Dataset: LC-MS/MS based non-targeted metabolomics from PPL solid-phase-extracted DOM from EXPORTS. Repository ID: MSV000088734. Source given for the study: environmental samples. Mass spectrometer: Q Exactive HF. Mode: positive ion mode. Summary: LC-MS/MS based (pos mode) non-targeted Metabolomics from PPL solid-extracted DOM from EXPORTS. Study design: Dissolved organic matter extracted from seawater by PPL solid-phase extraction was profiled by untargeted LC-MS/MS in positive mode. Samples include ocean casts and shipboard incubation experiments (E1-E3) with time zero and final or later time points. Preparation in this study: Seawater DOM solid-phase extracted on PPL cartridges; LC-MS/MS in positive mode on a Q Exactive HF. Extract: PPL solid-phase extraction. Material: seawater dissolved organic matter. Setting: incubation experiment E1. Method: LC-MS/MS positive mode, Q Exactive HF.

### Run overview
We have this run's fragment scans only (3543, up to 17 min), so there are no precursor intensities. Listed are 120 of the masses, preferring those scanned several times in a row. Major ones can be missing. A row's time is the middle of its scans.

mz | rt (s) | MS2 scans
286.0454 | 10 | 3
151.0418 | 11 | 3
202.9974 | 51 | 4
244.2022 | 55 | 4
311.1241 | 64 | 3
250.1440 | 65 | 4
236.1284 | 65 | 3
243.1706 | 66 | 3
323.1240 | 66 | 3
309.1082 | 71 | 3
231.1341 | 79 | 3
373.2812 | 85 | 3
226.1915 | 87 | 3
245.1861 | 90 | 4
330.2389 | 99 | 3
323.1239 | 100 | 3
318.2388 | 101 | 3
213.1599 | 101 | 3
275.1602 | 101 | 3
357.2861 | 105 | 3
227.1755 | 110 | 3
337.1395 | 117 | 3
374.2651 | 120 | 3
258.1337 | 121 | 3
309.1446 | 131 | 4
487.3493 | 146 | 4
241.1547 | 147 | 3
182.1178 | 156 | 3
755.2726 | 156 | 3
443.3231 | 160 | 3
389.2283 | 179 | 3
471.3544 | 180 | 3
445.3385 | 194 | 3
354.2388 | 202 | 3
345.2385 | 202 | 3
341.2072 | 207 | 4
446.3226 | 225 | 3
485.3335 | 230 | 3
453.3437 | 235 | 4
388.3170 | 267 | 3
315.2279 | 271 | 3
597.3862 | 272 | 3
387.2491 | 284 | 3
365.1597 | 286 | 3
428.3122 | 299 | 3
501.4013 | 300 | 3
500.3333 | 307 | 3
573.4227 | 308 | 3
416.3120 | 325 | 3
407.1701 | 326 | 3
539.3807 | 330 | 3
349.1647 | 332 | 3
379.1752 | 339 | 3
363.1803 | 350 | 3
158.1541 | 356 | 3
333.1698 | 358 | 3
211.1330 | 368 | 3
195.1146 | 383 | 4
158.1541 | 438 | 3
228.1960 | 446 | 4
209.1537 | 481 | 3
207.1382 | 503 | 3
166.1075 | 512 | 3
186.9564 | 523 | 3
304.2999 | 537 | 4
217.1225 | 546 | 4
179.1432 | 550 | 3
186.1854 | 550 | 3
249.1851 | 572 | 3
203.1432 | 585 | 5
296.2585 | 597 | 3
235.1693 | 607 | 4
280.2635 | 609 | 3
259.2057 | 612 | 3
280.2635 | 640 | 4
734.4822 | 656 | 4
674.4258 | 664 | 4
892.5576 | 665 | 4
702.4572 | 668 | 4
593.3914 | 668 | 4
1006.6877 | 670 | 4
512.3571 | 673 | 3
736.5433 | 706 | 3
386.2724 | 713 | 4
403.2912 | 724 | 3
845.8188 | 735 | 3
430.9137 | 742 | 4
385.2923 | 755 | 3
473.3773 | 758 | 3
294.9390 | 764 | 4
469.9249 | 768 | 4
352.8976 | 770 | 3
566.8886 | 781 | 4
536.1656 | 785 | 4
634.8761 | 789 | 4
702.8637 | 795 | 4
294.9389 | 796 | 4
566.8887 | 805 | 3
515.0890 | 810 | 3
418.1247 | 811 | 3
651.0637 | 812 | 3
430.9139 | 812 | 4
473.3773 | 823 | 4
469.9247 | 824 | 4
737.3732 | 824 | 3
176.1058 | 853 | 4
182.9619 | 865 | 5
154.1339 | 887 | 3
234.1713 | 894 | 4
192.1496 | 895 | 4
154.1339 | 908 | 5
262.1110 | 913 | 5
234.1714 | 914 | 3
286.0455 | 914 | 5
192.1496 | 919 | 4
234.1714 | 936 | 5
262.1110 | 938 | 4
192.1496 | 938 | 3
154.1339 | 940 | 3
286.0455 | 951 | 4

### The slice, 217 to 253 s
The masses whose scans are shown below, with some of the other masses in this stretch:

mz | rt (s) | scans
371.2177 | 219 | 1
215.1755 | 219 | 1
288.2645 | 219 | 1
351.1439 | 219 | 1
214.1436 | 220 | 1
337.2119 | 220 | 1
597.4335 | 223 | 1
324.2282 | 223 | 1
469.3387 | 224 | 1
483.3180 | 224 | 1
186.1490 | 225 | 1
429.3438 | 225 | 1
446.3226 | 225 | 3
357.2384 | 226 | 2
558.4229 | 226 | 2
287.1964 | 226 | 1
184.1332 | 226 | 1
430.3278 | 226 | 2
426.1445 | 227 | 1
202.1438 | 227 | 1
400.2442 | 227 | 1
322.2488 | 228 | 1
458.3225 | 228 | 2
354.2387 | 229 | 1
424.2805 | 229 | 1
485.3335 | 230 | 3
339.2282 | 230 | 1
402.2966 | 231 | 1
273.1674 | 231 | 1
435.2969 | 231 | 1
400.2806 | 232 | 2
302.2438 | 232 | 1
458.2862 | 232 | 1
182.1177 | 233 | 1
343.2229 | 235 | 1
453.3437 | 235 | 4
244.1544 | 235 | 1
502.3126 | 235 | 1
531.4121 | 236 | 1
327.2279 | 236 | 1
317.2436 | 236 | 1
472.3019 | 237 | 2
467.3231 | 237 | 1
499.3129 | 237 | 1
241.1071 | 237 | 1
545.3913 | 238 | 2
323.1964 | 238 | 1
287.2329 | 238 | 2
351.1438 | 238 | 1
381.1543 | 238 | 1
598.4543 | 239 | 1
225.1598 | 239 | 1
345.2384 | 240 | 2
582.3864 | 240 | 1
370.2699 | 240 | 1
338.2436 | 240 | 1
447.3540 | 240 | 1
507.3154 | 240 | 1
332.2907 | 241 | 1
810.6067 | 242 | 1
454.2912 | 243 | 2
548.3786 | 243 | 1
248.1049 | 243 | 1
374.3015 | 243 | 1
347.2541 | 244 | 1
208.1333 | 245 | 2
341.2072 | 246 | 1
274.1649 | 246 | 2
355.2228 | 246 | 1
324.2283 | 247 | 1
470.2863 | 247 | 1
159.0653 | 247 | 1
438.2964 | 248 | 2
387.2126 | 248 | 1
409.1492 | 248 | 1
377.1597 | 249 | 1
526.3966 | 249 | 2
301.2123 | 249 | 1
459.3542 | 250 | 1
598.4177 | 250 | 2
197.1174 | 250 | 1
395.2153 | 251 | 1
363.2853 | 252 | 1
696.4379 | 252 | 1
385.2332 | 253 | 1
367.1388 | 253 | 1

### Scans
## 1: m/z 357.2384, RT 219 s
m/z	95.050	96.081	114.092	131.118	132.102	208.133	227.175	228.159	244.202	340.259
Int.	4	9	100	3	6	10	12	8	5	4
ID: C18H33N2O5+; most likely C18H32N2O5 as [M+H]+. No structure assigned. Estimated probability 0.95. Likely class: Fatty Acyls.
Peak assignments: 228.159 C12H22NO3+; 227.175 C12H23N2O2+; 208.133 C12H18NO2+; 132.102 C6H14NO2+; 114.092 C6H12NO+; 96.081 C6H10N+
Chance of each structure for C18H32N2O5 [M+H]+: CC(=O)CCCC(=O)NCCCCCC(=O)NCCCCCC(=O)O (in silico) 0.19; something else 0.81

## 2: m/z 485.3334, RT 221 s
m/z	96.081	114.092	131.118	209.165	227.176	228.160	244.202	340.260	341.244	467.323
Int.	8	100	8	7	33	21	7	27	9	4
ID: C24H45N4O6+; most likely C24H44N4O6 as [M+H]+. No structure assigned. Estimated probability 0.92.
Peak assignments: 244.202 C12H26N3O2+; 228.160 C12H22NO3+; 227.176 C12H23N2O2+; 209.165 C12H21N2O+; 131.118 C6H15N2O+; 114.092 C6H12NO+; 96.081 C6H10N+

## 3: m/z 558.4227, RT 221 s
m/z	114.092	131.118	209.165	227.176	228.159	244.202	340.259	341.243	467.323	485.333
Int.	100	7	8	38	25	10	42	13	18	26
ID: Best ion formula, uncertain: C28H56N5O6+. Estimated probability 0.55.
Peak assignments: 341.243 C16H31N5O3+•; 244.202 C12H26N3O2+; 228.159 C12H22NO3+; 227.176 C12H23N2O2+; 209.165 C12H21N2O+; 131.118 C6H15N2O+; 114.092 C6H12NO+
Chance of each structure for C28H52N4O6 [M+NH4]+: CC(C)(C)OC(=O)CCCCC(=O)NCCCCCC(=O)NCCCCCC(=O)NCCCCCC(N)=O (in silico) 0.13; something else 0.87

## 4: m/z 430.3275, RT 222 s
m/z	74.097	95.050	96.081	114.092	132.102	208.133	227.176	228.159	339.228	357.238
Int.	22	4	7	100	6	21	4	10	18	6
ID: Fragments with one fitting formula: 132.102 C6H14NO2+, 114.092 C6H12NO+, 96.081 C6H10N+, 74.097 C4H12N+. Tentative formulas, best first: C22H44N3O5+ 0.38. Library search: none.

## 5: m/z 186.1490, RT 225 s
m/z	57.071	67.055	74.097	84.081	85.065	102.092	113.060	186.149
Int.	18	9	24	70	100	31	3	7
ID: Composition C10H20NO2+; not identified further. Estimated probability 1.00.
Peak assignments: 186.149 C10H20NO2+ (precursor); 102.092 C5H12NO+ (loss of C5H8O); 85.065 C5H9O+; 84.081 C5H10N+; 74.097 C4H12N+; 67.055 C5H7+; 57.071 C4H9+

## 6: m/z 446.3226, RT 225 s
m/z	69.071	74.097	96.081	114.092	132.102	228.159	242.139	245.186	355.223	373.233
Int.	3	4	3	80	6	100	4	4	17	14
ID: C22H44N3O6+; most likely C22H40N2O6 as [M+NH4]+. No structure assigned. Estimated probability 0.95. Likely class: Fatty Acyls.
Peak assignments: 228.159 C12H22NO3+; 132.102 C6H14NO2+; 114.092 C6H12NO+; 74.097 C4H12N+
Chance of each structure for C22H40N2O6 [M+NH4]+: CC(C)(C)OC(=O)CCCCC(=O)NCCCCCC(=O)NCCCCCC(=O)O (in silico) 0.14; something else 0.86

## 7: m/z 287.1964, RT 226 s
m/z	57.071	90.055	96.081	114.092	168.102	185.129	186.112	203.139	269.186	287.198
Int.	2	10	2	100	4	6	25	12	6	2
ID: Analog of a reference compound (CCCCC(=O)NCCCCCC(=O)O); mass difference +71.0371, +C3H5NO. Likely C14H26N2O4, observed as [M+H]+. The scaffold is a hypothesis.
Peak assignments: 287.198 C14H27N2O4+ (precursor); 203.139 C9H19N2O3+ (loss of C5H8O); 185.129 C9H17N2O2+; 168.102 C9H14NO2+; 114.092 C6H12NO+; 96.081 C6H10N+; 57.071 C4H9+

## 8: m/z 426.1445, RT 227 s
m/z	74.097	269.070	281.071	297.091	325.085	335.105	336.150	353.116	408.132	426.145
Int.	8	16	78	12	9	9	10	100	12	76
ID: Tentative formulas, best first: C21H26NNaO5P+ 0.56. If right, neutral C21H26NO5P, [M+Na]+. Assuming C21H26NNaO5P+: assigned ions: 335.105 C17H20O5P+, 74.097 C4H12N+. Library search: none.

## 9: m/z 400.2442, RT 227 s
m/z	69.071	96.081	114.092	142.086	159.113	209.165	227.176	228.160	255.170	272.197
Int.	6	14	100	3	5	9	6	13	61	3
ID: Best ion formula, uncertain: C19H34N3O6+. This ion alone may not settle the call. Estimated probability 0.88.
Peak assignments: 255.170 C13H23N2O3+; 228.160 C12H22NO3+; 227.176 C12H23N2O2+; 209.165 C12H21N2O+; 159.113 C7H15N2O2+; 114.092 C6H12NO+; 96.081 C6H10N+; 69.071 C5H9+

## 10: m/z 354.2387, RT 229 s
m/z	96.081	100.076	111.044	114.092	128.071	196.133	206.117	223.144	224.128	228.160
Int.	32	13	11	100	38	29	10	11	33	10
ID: C18H32N3O4+; most likely C18H31N3O4 as [M+H]+. No structure assigned. Estimated probability 0.72.
Peak assignments: 228.160 C12H22NO3+; 224.128 C12H18NO3+; 223.144 C12H19N2O2+; 206.117 C12H16NO2+; 196.133 C11H18NO2+; 128.071 C6H10NO2+; 114.092 C6H12NO+; 111.044 C6H7O2+; 100.076 C5H10NO+; 96.081 C6H10N+
Chance of each structure for C18H31N3O4 [M+H]+: O=C1CCCCCNC(=O)CCCCC(=O)NC(=O)CCCCCN1 (in silico) 0.17; something else 0.83

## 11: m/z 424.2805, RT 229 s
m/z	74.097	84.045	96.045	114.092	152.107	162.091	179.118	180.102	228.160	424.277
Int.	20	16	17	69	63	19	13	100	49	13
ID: Composition C22H38N3O5+; not identified further. Estimated probability 0.96.
Peak assignments: 228.160 C12H22NO3+; 180.102 C10H14NO2+; 179.118 C10H15N2O+; 162.091 C10H12NO+; 152.107 C9H14NO+; 114.092 C6H12NO+; 96.045 C5H6NO+; 84.045 C4H6NO+; 74.097 C4H12N+

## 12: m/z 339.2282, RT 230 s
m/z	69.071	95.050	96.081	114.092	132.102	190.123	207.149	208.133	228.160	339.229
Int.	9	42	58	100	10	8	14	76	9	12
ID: Elutes with scan 1, and together they fit one molecule, C18H32N2O5, as [M+H]+ there and [M+H-H2O]+ here. So this ion is probably C18H31N2O4+.
Peak assignments: 339.229 C18H31N2O4+ (precursor); 228.160 C12H22NO3+; 208.133 C12H18NO2+; 207.149 C12H19N2O+; 190.123 C12H16NO+; 132.102 C6H14NO2+; 114.092 C6H12NO+; 96.081 C6H10N+; 95.050 C6H7O+; 69.071 C5H9+

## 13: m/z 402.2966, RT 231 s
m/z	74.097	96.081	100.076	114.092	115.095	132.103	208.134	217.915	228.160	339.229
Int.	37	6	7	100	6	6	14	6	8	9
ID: Fragments with one fitting formula: 132.103 C6H14NO2+, 114.092 C6H12NO+, 100.076 C5H10NO+, 96.081 C6H10N+, 74.097 C4H12N+. Tentative formulas, best first: C20H40N3O5+ 0.16. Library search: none.

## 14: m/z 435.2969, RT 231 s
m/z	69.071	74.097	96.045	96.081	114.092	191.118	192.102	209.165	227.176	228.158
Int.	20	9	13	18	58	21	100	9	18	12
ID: Fragments with one fitting formula: 114.092 C6H12NO+, 96.081 C6H10N+, 96.045 C5H6NO+, 74.097 C4H12N+. No formula scored well. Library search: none.

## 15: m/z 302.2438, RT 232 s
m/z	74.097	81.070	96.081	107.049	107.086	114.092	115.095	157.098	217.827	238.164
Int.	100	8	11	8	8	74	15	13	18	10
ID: Best ion formula, uncertain: C15H32N3O3+. This ion alone may not settle the call. Estimated probability 0.56.
Peak assignments: 157.098 C7H13N2O2+; 114.092 C6H12NO+; 107.086 C8H11+; 107.049 C7H7O+; 96.081 C6H10N+; 81.070 C6H9+; 74.097 C4H12N+

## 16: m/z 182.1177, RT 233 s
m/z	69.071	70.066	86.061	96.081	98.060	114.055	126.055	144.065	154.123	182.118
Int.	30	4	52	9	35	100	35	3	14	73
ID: Composition C10H16NO2+; not identified further. Estimated probability 1.00.
Peak assignments: 182.118 C10H16NO2+ (precursor); 154.123 C9H16NO+ (loss of CO); 126.055 C6H8NO2+ (loss of C4H8); 114.055 C5H8NO2+ (loss of C5H8); 98.060 C5H8NO+ (loss of C5H8O); 96.081 C6H10N+ (loss of C4H6O2); 86.061 C4H8NO+ (loss of C6H8O); 69.071 C5H9+

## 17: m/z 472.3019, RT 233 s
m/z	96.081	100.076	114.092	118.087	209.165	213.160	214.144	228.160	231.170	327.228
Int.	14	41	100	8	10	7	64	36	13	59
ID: C23H42N3O7+; most likely C23H41N3O7 as [M+H]+. No structure assigned. Estimated probability 0.90.
Peak assignments: 231.170 C11H23N2O3+; 228.160 C12H22NO3+; 214.144 C11H20NO3+; 213.160 C11H21N2O2+; 209.165 C12H21N2O+; 118.087 C5H12NO2+; 114.092 C6H12NO+; 100.076 C5H10NO+; 96.081 C6H10N+

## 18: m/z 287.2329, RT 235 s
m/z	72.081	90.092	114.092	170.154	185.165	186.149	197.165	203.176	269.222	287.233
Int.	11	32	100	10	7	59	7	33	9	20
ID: C15H31N2O3+; most likely C15H30N2O3 as [M+H]+. No structure assigned. Estimated probability 0.99.
Peak assignments: 287.233 C15H31N2O3+ (precursor); 203.176 C10H23N2O2+ (loss of C5H8O); 197.165 C11H21N2O+ (loss of C4H10O2); 186.149 C10H20NO2+; 185.165 C10H21N2O+; 170.154 C10H20NO+; 114.092 C6H12NO+; 90.092 C4H12NO+; 72.081 C4H10N+

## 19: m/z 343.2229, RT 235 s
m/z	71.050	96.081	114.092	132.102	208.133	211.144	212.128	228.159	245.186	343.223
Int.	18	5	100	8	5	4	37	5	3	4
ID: C17H31N2O5+; most likely C17H30N2O5 as [M+H]+. No structure assigned. Estimated probability 0.99.
Peak assignments: 343.223 C17H31N2O5+ (precursor); 228.159 C12H22NO3+; 212.128 C11H18NO3+; 211.144 C11H19N2O2+; 208.133 C12H18NO2+; 132.102 C6H14NO2+; 114.092 C6H12NO+; 96.081 C6H10N+; 71.050 C4H7O+
Chance of each structure for C17H30N2O5 [M+H]+: CC(=O)CCC(=O)NCCCCCC(=O)NCCCCCC(=O)O (in silico) 0.14; something else 0.86

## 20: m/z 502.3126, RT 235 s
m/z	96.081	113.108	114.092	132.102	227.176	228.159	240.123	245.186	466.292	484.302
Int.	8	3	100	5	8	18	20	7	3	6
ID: Fragments with one fitting formula: 114.092 C6H12NO+, 96.081 C6H10N+. No formula scored well. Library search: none.

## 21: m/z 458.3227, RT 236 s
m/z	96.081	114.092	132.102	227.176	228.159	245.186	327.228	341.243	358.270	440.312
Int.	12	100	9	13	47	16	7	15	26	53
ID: C23H44N3O6+; most likely C23H43N3O6 as [M+H]+. No structure assigned. Estimated probability 0.99.
Peak assignments: 327.228 C17H31N2O4+; 245.186 C12H25N2O3+; 228.159 C12H22NO3+; 227.176 C12H23N2O2+; 132.102 C6H14NO2+; 114.092 C6H12NO+; 96.081 C6H10N+
Chance of each structure for C23H43N3O6 [M+H]+: CC(C)(C)OC(=O)NCCCCCC(=O)NCCCCCC(=O)NCCCCCC(=O)O 0.28; something else 0.72

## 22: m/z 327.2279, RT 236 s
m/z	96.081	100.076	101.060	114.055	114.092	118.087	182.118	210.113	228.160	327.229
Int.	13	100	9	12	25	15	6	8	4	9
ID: Best ion formula, uncertain: C17H31N2O4+. Estimated probability 0.69.
Peak assignments: 327.229 C17H31N2O4+ (precursor); 210.113 C11H16NO3+; 182.118 C10H16NO2+; 118.087 C5H12NO2+; 114.092 C6H12NO+; 114.055 C5H8NO2+; 101.060 C5H9O2+; 100.076 C5H10NO+; 96.081 C6H10N+

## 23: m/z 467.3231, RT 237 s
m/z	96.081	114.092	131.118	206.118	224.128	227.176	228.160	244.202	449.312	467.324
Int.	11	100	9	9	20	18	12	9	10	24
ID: Composition C24H43N4O5+; not identified further. Estimated probability 0.96.
Peak assignments: 467.324 C24H43N4O5+ (precursor); 228.160 C12H22NO3+; 227.176 C12H23N2O2+; 224.128 C12H18NO3+; 206.118 C12H16NO2+; 131.118 C6H15N2O+; 114.092 C6H12NO+; 96.081 C6H10N+

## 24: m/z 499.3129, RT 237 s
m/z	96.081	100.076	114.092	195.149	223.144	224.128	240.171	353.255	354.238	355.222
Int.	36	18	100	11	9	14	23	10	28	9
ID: Fragments with one fitting formula: 114.092 C6H12NO+, 100.076 C5H10NO+, 96.081 C6H10N+. No formula scored well. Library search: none.

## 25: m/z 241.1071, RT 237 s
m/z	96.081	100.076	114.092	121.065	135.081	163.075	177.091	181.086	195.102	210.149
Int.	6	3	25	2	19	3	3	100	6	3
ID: C12H17O5+; most likely C12H16O5 as [M+H]+. No structure assigned. Estimated probability 0.88.
Peak assignments: 195.102 C11H15O3+ (loss of CH2O2); 181.086 C10H13O3+ (loss of C2H4O2); 135.081 C9H11O+

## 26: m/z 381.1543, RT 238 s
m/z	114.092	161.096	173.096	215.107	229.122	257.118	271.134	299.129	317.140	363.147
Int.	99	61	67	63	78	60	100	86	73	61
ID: C19H25O8+; most likely C19H24O8 as [M+H]+. No structure assigned. Estimated probability 0.92.
Peak assignments: 317.140 C18H21O5+ (loss of CH2O2 + H2O); 299.129 C18H19O4+; 271.134 C17H19O3+; 257.118 C16H17O3+; 215.107 C14H15O2+; 173.096 C12H13O+; 161.096 C11H13O+

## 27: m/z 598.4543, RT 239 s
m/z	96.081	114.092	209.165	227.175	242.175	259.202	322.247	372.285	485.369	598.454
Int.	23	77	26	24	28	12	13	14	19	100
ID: C31H60N5O6+; most likely C31H59N5O6 as [M+H]+. No structure assigned. Estimated probability 0.99.
Peak assignments: 598.454 C31H60N5O6+ (precursor); 259.202 C13H27N2O3+; 227.175 C12H23N2O2+; 114.092 C6H12NO+; 96.081 C6H10N+
Chance of each structure for C31H59N5O6 [M+H]+: COC(=O)CCCCCNC(=O)CCCCCNC(=O)CCCCCNC(=O)CCCCCNC(=O)CCCCCN (in silico) 0.18; something else 0.82

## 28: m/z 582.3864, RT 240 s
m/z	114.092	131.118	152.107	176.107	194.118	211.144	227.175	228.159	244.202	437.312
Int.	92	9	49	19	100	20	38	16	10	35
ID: Fragments with one fitting formula: 152.107 C9H14NO+, 131.118 C6H15N2O+, 114.092 C6H12NO+. Tentative formulas, best first: C29H52N5O7+ 0.22. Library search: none.

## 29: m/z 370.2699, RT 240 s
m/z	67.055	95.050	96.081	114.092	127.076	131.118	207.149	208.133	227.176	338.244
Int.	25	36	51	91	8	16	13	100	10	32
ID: C19H36N3O4+; most likely C19H35N3O4 as [M+H]+. No structure assigned. Estimated probability 0.93.
Peak assignments: 227.176 C12H23N2O2+; 208.133 C12H18NO2+; 207.149 C12H19N2O+; 131.118 C6H15N2O+; 127.076 C7H11O2+; 114.092 C6H12NO+; 96.081 C6H10N+; 95.050 C6H7O+; 67.055 C5H7+

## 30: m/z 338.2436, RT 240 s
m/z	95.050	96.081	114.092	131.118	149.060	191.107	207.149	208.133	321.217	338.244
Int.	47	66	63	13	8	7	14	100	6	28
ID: Composition C18H32N3O3+; not identified further. Estimated probability 1.00.
Peak assignments: 338.244 C18H32N3O3+ (precursor); 208.133 C12H18NO2+; 207.149 C12H19N2O+; 191.107 C12H15O2+; 149.060 C9H9O2+; 131.118 C6H15N2O+; 114.092 C6H12NO+; 96.081 C6H10N+; 95.050 C6H7O+

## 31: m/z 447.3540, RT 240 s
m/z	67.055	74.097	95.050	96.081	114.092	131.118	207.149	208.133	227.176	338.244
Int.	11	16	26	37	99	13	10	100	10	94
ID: Fragments with one fitting formula: 131.118 C6H15N2O+, 114.092 C6H12NO+, 96.081 C6H10N+, 95.050 C6H7O+, 74.097 C4H12N+, 67.055 C5H7+. No formula scored well. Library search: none.

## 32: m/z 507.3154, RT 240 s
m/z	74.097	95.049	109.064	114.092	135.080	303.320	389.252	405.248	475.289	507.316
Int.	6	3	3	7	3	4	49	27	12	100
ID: C24H44N4NaO6+; most likely C24H44N4O6 as [M+Na]+. No structure assigned. This ion alone may not settle the call. Estimated probability 0.87.
Peak assignments: 507.316 C24H44N4NaO6+ (precursor); 405.248 C19H34N4NaO4+; 135.080 C9H11O+; 114.092 C6H12NO+; 109.064 C7H9O+; 95.049 C6H7O+; 74.097 C4H12N+

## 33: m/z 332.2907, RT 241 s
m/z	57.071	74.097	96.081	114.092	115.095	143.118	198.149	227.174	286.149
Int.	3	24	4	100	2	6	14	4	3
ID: Fragments with one fitting formula: 143.118 C7H15N2O+, 114.092 C6H12NO+, 74.097 C4H12N+. Tentative formulas, best first: C17H38N3O3+ 0.09. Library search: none.

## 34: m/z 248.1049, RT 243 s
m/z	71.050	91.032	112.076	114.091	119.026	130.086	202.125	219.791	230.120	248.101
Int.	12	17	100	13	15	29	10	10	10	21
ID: Composition C12H19KNO2+; not identified further. This ion alone may not settle the call. Estimated probability 0.92.
Peak assignments: 130.086 C6H12NO2+; 119.026 C6H8K+; 114.091 C6H12NO+; 112.076 C6H10NO+; 71.050 C4H7O+

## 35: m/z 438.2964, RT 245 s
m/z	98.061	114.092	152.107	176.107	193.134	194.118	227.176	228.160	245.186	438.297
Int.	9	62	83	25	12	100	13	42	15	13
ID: Composition C23H40N3O5+; not identified further. Estimated probability 0.97.
Peak assignments: 438.297 C23H40N3O5+ (precursor); 245.186 C12H25N2O3+; 228.160 C12H22NO3+; 227.176 C12H23N2O2+; 194.118 C11H16NO2+; 193.134 C11H17N2O+; 176.107 C11H14NO+; 152.107 C9H14NO+; 114.092 C6H12NO+; 98.061 C5H8NO+

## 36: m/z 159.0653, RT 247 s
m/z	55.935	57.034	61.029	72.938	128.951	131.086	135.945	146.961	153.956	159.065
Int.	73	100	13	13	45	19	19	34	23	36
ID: Best ion formula, uncertain: C7H11O4+. Much of the strong signal is not assigned to this ion.

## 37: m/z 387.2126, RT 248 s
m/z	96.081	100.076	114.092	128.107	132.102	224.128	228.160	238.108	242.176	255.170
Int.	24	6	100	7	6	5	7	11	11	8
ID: Best ion formula, uncertain: C18H31N2O7+. Estimated probability 0.56.
Peak assignments: 255.170 C13H23N2O3+; 242.176 C13H24NO3+; 238.108 C12H16NO4+; 228.160 C12H22NO3+; 224.128 C12H18NO3+; 132.102 C6H14NO2+; 128.107 C7H14NO+; 114.092 C6H12NO+; 100.076 C5H10NO+; 96.081 C6H10N+

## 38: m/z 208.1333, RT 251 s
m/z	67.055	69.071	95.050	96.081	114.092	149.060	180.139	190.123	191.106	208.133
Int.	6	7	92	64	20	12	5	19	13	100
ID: Composition C12H18NO2+; not identified further. Estimated probability 0.99.
Peak assignments: 208.133 C12H18NO2+ (precursor); 191.106 C12H15O2+ (loss of NH3); 190.123 C12H16NO+ (loss of H2O); 180.139 C11H18NO+ (loss of CO); 149.060 C9H9O2+ (loss of C3H9N); 114.092 C6H12NO+ (loss of C6H6O); 96.081 C6H10N+; 95.050 C6H7O+; 69.071 C5H9+; 67.055 C5H7+

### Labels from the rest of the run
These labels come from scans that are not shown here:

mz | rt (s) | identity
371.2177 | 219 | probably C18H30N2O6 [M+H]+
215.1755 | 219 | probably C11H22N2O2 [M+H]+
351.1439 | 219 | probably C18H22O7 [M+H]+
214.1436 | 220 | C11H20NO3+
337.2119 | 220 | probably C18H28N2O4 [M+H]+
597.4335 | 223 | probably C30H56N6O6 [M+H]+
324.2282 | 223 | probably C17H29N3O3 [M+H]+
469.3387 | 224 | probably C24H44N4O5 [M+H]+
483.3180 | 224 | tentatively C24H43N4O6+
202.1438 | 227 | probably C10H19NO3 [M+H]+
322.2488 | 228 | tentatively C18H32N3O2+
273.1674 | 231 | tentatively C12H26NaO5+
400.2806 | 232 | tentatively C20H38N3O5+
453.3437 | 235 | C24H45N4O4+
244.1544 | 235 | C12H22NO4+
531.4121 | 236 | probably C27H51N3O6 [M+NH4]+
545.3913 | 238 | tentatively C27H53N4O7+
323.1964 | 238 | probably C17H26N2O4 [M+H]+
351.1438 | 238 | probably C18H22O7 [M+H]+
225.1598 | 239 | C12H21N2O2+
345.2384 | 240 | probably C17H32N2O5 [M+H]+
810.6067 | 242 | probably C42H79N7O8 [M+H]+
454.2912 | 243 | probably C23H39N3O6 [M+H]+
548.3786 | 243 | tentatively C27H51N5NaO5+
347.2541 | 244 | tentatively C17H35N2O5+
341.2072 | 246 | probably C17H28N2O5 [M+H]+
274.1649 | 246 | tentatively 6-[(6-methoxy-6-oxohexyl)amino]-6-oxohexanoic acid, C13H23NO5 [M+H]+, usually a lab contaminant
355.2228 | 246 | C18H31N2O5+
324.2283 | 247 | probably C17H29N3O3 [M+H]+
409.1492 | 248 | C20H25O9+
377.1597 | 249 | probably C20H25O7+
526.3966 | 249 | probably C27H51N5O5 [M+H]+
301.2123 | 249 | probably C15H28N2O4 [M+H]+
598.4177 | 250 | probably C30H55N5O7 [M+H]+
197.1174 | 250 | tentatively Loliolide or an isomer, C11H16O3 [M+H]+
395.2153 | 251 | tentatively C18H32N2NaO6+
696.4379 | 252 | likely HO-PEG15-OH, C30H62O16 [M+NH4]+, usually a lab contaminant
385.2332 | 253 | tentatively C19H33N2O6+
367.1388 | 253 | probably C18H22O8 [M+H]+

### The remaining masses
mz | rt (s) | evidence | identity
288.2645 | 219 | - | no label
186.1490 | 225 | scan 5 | C10H20NO2+
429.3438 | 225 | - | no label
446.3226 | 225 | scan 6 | probably C22H40N2O6 [M+NH4]+
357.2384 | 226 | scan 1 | probably C18H32N2O5 [M+H]+
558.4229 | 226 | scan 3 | tentatively C28H56N5O6+
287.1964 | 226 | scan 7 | probably C14H26N2O4 [M+H]+
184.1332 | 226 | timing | probably [M+H-H2O]+ of the molecule that gives 202.1438 (C10H19NO3)
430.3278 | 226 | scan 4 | no label
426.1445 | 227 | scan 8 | no label
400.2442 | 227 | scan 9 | tentatively C19H34N3O6+
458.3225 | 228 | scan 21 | probably C23H43N3O6 [M+H]+
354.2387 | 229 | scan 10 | probably C18H31N3O4 [M+H]+
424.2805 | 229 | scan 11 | C22H38N3O5+
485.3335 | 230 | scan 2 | probably C24H44N4O6 [M+H]+
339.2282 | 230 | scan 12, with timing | probably [M+H-H2O]+ of the molecule that gives 357.2384 (C18H32N2O5)
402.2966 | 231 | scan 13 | no label
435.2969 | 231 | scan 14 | no label
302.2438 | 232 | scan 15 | tentatively C15H32N3O3+
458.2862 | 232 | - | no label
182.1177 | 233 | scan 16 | C10H16NO2+
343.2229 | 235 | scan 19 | probably C17H30N2O5 [M+H]+
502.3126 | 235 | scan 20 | no label
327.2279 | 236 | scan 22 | tentatively C17H31N2O4+
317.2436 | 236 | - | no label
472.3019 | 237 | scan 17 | probably C23H41N3O7 [M+H]+
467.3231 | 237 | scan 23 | C24H43N4O5+
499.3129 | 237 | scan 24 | no label
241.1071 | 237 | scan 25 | probably C12H16O5 [M+H]+
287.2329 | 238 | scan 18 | probably C15H30N2O3 [M+H]+
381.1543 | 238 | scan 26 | probably C19H24O8 [M+H]+
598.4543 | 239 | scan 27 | probably C31H59N5O6 [M+H]+
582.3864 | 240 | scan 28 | no label
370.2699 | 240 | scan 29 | probably C19H35N3O4 [M+H]+
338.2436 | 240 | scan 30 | C18H32N3O3+
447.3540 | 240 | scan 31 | no label
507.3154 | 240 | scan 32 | probably C24H44N4O6 [M+Na]+
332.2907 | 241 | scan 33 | no label
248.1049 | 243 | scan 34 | probably C12H19KNO2+
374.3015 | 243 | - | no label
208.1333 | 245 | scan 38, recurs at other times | C12H18NO2+ (perhaps background, or a peak's tail)
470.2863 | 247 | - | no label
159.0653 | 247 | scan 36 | tentatively C7H11O4+ (the spectrum may be mixed)
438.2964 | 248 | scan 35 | C23H40N3O5+
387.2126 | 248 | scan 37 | tentatively C18H31N2O7+
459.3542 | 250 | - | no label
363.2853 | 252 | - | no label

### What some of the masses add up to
- At 226 s, 2 masses probably come from one molecule, C18H32N2O5: 357.2384 [M+H]+ and 339.2282 [M+H-H2O]+.
- At 227 s, 2 masses probably come from one molecule, C10H19NO3: 202.1438 [M+H]+ and 184.1332 [M+H-H2O]+.